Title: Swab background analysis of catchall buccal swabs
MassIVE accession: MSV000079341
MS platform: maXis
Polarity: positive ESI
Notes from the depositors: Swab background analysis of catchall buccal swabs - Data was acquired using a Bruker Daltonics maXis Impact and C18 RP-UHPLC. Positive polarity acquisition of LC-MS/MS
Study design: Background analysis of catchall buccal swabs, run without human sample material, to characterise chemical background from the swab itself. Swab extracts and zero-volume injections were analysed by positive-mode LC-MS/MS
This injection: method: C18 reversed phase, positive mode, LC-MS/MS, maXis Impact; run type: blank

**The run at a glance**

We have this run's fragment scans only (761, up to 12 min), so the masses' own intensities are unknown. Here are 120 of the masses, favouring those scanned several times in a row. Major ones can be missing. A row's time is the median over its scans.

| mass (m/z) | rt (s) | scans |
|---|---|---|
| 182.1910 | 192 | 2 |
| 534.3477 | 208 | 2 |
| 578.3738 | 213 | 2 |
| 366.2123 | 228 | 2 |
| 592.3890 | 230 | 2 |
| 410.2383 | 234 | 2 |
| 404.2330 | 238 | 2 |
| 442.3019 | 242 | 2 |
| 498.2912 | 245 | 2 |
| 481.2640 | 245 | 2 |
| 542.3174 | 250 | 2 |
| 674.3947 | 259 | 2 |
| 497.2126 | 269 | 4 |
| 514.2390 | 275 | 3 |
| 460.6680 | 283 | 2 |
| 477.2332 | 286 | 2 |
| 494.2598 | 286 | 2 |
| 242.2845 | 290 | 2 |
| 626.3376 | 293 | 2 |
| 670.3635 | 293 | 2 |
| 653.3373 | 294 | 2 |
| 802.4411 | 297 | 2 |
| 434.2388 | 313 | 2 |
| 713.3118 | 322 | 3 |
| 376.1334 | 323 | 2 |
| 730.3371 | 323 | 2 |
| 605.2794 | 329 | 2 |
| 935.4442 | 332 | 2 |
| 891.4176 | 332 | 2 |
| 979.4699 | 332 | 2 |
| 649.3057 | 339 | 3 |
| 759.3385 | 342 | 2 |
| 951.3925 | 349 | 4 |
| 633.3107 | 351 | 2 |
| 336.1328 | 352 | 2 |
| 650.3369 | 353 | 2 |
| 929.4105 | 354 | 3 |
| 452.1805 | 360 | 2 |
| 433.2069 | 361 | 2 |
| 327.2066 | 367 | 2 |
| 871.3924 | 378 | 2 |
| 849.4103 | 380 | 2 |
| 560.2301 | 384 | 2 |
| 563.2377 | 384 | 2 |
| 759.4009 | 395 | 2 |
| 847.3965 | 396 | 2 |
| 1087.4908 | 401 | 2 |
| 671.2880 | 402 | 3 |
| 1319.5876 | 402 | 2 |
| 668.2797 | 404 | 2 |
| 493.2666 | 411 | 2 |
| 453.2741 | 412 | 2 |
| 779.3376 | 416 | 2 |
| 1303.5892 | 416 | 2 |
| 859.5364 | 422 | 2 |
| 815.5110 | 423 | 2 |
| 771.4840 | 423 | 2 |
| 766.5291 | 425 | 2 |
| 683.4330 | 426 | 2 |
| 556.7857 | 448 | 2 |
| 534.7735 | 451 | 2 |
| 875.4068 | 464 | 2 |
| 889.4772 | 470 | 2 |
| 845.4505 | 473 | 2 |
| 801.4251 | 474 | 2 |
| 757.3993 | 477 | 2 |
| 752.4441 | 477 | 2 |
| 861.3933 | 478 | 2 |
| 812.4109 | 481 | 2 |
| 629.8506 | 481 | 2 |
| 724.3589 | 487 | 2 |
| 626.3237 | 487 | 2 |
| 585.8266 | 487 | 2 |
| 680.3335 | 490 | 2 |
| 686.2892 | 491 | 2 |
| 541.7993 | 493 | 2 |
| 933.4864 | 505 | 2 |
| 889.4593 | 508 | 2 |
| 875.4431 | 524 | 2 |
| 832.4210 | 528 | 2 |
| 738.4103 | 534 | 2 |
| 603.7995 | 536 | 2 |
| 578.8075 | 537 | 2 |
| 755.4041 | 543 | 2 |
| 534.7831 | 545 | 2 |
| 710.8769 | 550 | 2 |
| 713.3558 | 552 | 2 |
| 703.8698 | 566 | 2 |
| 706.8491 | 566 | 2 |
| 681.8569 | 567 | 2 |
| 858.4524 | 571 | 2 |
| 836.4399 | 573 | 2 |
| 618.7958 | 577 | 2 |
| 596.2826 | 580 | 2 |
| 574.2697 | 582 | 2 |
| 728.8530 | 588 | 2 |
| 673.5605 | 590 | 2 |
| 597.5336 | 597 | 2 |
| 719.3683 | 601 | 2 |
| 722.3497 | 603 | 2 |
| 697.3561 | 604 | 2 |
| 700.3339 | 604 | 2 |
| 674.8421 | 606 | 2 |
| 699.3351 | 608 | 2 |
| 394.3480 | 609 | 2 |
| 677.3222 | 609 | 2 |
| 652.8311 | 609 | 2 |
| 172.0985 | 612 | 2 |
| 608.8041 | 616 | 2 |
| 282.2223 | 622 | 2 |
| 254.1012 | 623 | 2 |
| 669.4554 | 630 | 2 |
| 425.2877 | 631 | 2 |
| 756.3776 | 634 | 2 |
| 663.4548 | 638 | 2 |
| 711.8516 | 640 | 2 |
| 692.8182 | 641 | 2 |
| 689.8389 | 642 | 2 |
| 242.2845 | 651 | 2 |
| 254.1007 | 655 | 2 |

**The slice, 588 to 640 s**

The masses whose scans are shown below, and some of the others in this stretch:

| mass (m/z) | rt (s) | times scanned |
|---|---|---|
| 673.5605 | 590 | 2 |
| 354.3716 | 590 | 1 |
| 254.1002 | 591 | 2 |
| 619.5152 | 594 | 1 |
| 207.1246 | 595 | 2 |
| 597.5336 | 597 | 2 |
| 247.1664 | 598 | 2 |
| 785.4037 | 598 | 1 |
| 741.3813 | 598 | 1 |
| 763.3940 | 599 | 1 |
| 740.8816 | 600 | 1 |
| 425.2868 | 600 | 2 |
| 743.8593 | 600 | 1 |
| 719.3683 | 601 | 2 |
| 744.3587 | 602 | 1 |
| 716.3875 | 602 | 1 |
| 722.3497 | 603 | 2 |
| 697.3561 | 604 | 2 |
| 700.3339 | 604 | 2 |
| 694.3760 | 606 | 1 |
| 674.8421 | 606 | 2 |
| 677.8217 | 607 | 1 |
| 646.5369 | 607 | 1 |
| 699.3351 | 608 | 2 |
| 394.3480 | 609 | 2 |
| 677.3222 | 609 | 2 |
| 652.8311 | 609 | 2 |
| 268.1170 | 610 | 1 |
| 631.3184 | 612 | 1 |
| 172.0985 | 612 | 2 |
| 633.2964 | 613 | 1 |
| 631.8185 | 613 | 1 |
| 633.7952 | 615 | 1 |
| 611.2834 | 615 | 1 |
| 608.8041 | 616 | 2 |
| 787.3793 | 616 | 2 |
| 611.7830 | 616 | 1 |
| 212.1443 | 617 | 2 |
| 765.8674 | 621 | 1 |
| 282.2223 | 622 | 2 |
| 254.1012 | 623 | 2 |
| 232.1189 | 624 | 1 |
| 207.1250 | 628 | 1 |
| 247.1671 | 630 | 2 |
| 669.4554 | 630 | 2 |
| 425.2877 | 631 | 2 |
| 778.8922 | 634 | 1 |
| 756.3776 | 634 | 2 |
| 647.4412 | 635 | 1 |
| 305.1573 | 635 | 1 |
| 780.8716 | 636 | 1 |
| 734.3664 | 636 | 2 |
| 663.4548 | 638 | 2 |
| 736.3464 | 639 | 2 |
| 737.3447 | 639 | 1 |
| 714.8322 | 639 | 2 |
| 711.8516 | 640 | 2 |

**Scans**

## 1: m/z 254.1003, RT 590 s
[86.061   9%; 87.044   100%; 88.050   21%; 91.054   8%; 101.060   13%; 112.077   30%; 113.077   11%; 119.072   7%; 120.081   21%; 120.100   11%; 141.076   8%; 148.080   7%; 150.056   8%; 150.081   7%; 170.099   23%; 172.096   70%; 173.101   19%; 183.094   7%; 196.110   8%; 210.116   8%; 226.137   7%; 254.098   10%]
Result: Small ions: 87.044 C4H7O2+, 86.061 C4H8NO+.

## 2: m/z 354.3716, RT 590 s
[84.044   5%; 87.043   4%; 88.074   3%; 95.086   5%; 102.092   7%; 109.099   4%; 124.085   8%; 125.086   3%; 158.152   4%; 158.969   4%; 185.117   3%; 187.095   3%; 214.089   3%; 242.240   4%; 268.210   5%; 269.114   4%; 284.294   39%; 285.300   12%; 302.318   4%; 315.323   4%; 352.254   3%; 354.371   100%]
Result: C23H48NO+; most likely C23H47NO as [M+H]+. No structure assigned.
Structure candidates for C23H47NO [M+H]+, most likely first:
  amylamine-C18:0, CCCCCCCCCCCCCCCCCC(=O)NCCCCC (0.09)
  N-(3-methylbutyl)octadecanamide, CCCCCCCCCCCCCCCCCC(=O)NCCC(C)C (0.07)
  other (0.84)
Peak assignments:
  88.074 C4H10NO+
  95.086 C7H11+
  102.092 C5H12NO+
  109.099 C8H13+
  158.152 C9H20NO+
  284.294 C18H38NO+
  354.371 precursor

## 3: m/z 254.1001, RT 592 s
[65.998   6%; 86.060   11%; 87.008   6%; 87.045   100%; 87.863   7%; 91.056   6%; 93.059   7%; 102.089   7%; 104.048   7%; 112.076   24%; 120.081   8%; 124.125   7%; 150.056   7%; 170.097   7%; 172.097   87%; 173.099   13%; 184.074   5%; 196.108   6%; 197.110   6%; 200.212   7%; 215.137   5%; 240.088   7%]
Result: Best ion formula, uncertain: C10H17NNaO5+. This ion alone may not settle the call.
Peak assignments:
  65.998 C3NO+
  86.060 C4H8NO+
  87.008 C3H3O3+
  87.045 C4H7O2+
  91.056 C7H7+
  112.076 C6H10NO+
  120.081 C8H10N+
  150.056 C8H8NO2+
  172.097 C8H14NO3+

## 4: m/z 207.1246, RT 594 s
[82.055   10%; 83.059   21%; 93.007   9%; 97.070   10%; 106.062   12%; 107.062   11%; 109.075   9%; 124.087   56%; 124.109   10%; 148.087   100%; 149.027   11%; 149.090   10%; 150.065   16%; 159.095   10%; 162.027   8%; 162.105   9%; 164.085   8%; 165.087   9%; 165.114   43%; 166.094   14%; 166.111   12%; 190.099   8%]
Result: Best ion formula, uncertain: C10H15N4O+.
Peak assignments:
  83.059 C4H7N2+
  93.007 C4HN2O+
  107.062 C6H7N2+
  109.075 C6H9N2+
  124.087 C6H10N3+
  148.087 C8H10N3+
  150.065 C7H8N3O+
  162.105 C9H12N3+
  165.114 C8H13N4+
  190.099 C10H12N3O+

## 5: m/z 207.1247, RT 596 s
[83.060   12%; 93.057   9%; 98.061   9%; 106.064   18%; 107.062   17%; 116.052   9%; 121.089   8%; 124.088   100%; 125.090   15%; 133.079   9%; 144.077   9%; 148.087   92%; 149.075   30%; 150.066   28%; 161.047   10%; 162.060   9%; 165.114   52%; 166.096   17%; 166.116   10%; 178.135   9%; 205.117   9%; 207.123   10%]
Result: Best ion formula, uncertain: C10H15N4O+.
Peak assignments:
  83.060 C4H7N2+
  98.061 C5H8NO+
  106.064 C7H8N+
  107.062 C6H7N2+
  124.088 C6H10N3+
  148.087 C8H10N3+
  150.066 C7H8N3O+
  165.114 C8H13N4+

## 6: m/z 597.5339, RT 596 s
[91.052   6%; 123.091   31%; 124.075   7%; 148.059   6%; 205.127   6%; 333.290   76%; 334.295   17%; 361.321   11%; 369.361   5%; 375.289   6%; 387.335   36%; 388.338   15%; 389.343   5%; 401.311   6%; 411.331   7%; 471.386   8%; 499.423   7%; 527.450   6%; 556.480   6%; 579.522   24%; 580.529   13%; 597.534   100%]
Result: Precursor loses H2O to 579.522.

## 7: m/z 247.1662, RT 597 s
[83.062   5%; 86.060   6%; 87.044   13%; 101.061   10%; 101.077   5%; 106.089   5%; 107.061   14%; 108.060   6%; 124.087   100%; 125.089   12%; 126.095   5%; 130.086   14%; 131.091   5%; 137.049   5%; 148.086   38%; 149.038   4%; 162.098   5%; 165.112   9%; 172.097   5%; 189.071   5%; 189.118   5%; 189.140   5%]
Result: Best ion formula, uncertain: C11H23N2O4+.
Peak assignments:
  83.062 C4H7N2+
  86.060 C4H8NO+
  87.044 C4H7O2+
  101.061 C5H9O2+
  107.061 C6H7N2+
  130.086 C6H12NO2+
  165.112 C7H17O4+
  172.097 C8H14NO3+

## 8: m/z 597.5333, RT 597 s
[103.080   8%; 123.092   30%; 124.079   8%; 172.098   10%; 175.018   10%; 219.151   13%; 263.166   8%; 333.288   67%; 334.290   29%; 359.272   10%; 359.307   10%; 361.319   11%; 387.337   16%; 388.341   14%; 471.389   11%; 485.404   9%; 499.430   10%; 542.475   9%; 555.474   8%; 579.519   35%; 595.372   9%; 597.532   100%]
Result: Candidate ion formulas, none certain: C39H69N2O2+, score 0.71. The first would be C39H68N2O2 as [M+H]+. If C39H69N2O2+: peaks explained: 579.519 C39H67N2O+, 499.430 C32H55N2O2+, 387.337 C25H43N2O+, 361.319 C23H41N2O+, 359.307 C23H39N2O+, 359.272 C22H35N2O2+, 333.288 C21H37N2O+, 219.151 C13H19N2O+, 123.092 C7H11N2+.

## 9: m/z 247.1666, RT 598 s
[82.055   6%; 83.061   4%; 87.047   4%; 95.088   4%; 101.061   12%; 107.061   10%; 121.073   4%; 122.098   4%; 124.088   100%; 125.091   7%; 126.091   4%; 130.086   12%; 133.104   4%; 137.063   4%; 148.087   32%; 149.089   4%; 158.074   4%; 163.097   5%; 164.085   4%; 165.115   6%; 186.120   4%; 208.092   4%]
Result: Best ion formula, uncertain: C12H19N6+. This scan alone may not settle the call.
Peak assignments:
  107.061 C6H7N2+
  122.098 C8H12N+
  124.088 C6H10N3+
  148.087 C8H10N3+
  163.097 C8H11N4+
  165.115 C8H13N4+

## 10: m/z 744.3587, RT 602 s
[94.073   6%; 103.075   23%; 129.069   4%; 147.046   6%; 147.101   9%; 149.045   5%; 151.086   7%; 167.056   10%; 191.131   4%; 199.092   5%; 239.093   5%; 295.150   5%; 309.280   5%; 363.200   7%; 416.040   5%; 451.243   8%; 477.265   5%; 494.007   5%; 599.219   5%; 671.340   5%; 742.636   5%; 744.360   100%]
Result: Not annotated.

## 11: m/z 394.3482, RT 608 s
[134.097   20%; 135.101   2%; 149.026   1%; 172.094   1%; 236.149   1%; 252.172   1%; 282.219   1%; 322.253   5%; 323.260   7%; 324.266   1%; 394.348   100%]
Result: [M+H]+ of C28H43N; best candidate, uncertain: DODPA, CC(C)(C)CC(C)(C)c1ccc(Nc2ccc(C(C)(C)CC(C)(C)C)cc2)cc1.
Structure candidates for C28H43N [M+H]+, most likely first:
  DODPA, CC(C)(C)CC(C)(C)c1ccc(Nc2ccc(C(C)(C)CC(C)(C)C)cc2)cc1 (0.70)
  CCCCCC(C)(C)c1ccc(Nc2ccc(C(C)(C)CCCCC)cc2)cc1 (0.12)
  CCC(C)(C)C(C)(C)c1ccc(Nc2ccc(C(C)(C)C(C)(C)CC)cc2)cc1 (0.04)
  other (0.14)
Peak assignments:
  134.097 C9H12N+
  322.253 C23H32N+
  394.348 precursor

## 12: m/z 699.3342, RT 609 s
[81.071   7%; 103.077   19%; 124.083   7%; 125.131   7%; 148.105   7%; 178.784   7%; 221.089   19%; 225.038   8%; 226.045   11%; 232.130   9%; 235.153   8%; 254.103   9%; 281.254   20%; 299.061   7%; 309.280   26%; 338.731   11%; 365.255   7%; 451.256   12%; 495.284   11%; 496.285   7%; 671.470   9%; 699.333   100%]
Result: Small ions: 125.131 C9H17+, 81.071 C6H9+.

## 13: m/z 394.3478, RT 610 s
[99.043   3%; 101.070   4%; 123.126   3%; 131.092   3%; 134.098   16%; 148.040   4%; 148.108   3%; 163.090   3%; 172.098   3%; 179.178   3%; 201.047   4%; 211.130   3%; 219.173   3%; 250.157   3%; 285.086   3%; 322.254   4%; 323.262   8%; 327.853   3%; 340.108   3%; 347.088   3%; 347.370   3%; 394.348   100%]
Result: Composition C28H44N+; not identified further. This scan alone may not settle the call.

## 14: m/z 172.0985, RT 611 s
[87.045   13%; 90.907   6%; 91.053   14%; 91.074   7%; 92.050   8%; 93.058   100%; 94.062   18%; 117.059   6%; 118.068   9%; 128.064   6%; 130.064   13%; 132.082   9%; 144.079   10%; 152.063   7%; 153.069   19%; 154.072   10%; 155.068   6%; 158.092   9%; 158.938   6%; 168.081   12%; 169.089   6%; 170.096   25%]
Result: Best ion formula, uncertain: C8H14NO3+.
Peak assignments:
  87.045 C4H7O2+
  91.053 C7H7+
  91.074 C4H11O2+
  92.050 C6H6N+

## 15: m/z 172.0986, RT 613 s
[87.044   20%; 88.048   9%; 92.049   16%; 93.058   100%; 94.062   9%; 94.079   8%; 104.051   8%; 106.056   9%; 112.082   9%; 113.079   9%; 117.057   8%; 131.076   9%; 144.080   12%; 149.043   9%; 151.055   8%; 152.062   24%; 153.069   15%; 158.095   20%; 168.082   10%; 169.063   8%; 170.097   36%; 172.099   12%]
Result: Best ion formula, uncertain: C8H14NO3+. This scan alone may not settle the call.
Peak assignments:
  87.044 C4H7O2+
  92.049 C6H6N+
  104.051 C7H6N+

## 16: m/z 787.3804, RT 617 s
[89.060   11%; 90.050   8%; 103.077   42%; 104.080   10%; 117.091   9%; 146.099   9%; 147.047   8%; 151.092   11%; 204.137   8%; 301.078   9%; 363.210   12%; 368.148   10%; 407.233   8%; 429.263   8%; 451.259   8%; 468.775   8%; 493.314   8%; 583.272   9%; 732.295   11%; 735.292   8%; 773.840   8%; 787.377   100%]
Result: Small ions: 103.077 C5H11O2+, 89.060 C4H9O2+. Often a marker: 89.060 (polyethylene glycol unit); isomers are possible.

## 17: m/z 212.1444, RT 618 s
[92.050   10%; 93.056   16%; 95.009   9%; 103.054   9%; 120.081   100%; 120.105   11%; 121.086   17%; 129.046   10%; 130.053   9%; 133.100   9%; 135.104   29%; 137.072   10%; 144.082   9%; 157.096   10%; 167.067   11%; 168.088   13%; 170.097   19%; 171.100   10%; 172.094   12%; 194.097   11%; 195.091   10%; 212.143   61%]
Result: Best ion formula, uncertain: C15H18N+.
Structure candidates for C15H17N [M+H]+, most likely first:
  N-phenyl-4-propan-2-ylaniline, CC(C)c1ccc(Nc2ccccc2)cc1 (0.18)
  other (0.82)
Peak assignments:
  92.050 C6H6N+
  103.054 C8H7+
  120.081 C8H10N+
  133.100 C10H13+
  144.082 C10H10N+
  170.097 C12H12N+
  212.143 precursor

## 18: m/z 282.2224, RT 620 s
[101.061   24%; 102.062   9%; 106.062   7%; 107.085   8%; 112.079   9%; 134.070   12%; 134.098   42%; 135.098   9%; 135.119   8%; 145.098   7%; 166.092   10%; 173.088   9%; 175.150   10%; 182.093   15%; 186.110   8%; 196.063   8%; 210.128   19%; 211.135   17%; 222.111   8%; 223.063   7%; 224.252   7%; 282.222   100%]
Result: Best ion formula, uncertain: C20H28N+.

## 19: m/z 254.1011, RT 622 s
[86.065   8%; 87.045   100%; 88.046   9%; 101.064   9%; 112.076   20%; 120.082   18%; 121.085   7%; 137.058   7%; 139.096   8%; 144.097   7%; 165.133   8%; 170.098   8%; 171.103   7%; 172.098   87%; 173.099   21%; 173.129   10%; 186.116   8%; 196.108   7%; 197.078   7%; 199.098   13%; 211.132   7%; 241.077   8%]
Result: Candidate ion formulas, none certain: C12H16NO5+, score 0.66. If C12H16NO5+: assigned ions: 199.098 C10H15O4+, 172.098 C8H14NO3+, 171.103 C9H15O3+, 137.058 C8H9O2+, 120.082 C8H10N+, 112.076 C6H10NO+, 87.045 C4H7O2+.

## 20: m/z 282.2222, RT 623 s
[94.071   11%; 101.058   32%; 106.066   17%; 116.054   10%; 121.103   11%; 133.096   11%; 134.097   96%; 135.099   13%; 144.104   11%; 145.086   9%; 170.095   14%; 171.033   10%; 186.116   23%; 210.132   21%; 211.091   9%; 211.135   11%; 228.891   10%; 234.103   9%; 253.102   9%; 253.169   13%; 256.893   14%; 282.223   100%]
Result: Best ion formula, uncertain: C20H28N+.

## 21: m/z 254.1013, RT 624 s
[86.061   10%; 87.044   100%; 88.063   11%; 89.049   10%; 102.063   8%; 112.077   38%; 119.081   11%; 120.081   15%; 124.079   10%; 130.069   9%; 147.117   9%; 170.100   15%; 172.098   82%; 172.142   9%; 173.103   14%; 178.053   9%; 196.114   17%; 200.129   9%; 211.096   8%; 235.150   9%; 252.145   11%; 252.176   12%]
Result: Small ions: 87.044 C4H7O2+, 86.061 C4H8NO+.

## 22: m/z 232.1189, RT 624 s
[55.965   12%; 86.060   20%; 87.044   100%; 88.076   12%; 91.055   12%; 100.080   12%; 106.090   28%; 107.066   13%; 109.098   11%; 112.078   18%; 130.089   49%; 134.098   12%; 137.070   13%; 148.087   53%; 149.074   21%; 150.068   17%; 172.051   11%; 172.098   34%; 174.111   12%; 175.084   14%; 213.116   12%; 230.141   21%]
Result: Best ion formula, uncertain: C10H18NO5+. This scan alone may not settle the call.

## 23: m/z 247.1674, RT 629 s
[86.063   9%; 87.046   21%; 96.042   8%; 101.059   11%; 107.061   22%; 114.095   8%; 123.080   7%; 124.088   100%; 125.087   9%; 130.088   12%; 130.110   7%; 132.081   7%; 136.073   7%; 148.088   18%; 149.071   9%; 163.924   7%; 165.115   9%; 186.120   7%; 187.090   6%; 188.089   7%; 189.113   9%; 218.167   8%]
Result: Best ion formula, uncertain: C16H23O2+.
Peak assignments:
  87.046 C4H7O2+
  101.059 C5H9O2+
  123.080 C8H11O+

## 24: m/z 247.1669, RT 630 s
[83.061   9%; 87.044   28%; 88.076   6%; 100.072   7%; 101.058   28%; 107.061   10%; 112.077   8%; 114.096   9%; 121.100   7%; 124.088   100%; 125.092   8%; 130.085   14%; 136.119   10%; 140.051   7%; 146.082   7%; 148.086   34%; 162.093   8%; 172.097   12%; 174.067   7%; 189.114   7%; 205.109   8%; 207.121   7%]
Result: Best ion formula, uncertain: C12H19N6+. This scan alone may not settle the call.
Peak assignments:
  83.061 C4H7N2+
  107.061 C6H7N2+
  124.088 C6H10N3+
  148.086 C8H10N3+
  189.114 C10H13N4+

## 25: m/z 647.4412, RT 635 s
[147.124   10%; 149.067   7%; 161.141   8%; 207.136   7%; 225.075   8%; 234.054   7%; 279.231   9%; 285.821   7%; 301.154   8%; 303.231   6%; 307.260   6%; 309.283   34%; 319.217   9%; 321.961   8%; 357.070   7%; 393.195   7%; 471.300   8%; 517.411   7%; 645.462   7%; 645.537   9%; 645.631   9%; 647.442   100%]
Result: Small ions: 161.141 C6H17N4O+, 147.124 C5H15N4O+.

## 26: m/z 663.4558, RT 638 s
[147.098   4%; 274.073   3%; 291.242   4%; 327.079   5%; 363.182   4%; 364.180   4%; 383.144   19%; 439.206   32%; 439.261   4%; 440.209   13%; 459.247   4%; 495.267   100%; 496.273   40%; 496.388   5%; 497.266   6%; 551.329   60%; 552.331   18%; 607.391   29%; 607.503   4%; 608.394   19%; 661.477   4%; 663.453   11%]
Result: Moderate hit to Tris(2,4-di-tert-butylphenyl)phosphate, CC(C)(C)c1ccc(OP(=O)(Oc2ccc(C(C)(C)C)cc2C(C)(C)C)Oc2ccc(C(C)(C)C)cc2C(C)(C)C)c(C(C)(C)C)c1; C42H63O4P as [M+H]+. The formula is firmer than the structure.
Peak assignments:
  383.144 C22H24O4P+
  439.206 C26H32O4P+
  495.267 C30H40O4P+
  551.329 C34H48O4P+
  607.391 C38H56O4P+
  663.453 precursor

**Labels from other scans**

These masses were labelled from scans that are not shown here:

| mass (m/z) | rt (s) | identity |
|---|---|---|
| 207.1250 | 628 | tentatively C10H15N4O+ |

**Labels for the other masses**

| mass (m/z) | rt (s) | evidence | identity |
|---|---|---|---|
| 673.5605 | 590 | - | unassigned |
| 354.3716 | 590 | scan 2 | probably C23H47NO [M+H]+ |
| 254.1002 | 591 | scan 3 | tentatively C10H17NNaO5+ |
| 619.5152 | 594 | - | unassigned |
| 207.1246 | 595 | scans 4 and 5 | tentatively C10H15N4O+ |
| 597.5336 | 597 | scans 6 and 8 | unassigned |
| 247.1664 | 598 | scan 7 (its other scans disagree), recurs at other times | tentatively C11H23N2O4+ (perhaps background, or a peak's tail) |
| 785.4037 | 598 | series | probably a PEG-type polymer or detergent, one of a series 44.026 Da apart in neutral mass |
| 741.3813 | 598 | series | probably a PEG-type polymer or detergent, one of a series 44.026 Da apart in neutral mass |
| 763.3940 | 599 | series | probably a PEG-type polymer or detergent, one of a series 44.026 Da apart in neutral mass |
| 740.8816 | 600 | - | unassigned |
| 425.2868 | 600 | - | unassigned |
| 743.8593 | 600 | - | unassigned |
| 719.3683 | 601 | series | probably a PEG-type polymer or detergent, one of a series 44.026 Da apart in neutral mass |
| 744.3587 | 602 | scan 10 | unassigned |
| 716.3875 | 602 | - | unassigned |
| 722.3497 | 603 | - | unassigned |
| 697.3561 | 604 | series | probably a PEG-type polymer or detergent, one of a series 44.026 Da apart in neutral mass |
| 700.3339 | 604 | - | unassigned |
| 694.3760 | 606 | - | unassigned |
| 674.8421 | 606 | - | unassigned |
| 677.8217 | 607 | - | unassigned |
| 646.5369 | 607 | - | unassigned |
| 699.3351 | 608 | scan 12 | unassigned |
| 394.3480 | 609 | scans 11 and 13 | tentatively DODPA, C28H43N [M+H]+, usually a lab contaminant |
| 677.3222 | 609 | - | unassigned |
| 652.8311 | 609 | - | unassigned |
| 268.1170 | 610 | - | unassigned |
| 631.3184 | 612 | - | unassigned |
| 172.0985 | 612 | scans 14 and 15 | tentatively C8H14NO3+ |
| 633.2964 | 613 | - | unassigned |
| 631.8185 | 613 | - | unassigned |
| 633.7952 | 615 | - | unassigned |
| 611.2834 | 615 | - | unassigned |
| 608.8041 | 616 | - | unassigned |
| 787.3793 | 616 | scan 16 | unassigned |
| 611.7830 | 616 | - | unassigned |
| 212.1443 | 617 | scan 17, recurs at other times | tentatively C15H18N+ (perhaps background, or a peak's tail) |
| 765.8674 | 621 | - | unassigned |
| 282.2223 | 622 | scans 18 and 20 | tentatively C20H28N+ |
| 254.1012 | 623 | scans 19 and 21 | unassigned |
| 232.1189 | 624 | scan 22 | tentatively C10H18NO5+ |
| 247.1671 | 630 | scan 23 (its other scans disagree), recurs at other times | tentatively C16H23O2+ (perhaps background, or a peak's tail) |
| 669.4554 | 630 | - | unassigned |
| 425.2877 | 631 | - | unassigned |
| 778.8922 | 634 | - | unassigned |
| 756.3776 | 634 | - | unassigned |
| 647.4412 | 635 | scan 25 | unassigned |
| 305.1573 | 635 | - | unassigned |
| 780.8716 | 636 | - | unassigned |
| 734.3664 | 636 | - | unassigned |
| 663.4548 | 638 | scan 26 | tentatively Tris(2,4-di-tert-butylphenyl)phosphate or an isomer, C42H63O4P [M+H]+, usually a lab contaminant |
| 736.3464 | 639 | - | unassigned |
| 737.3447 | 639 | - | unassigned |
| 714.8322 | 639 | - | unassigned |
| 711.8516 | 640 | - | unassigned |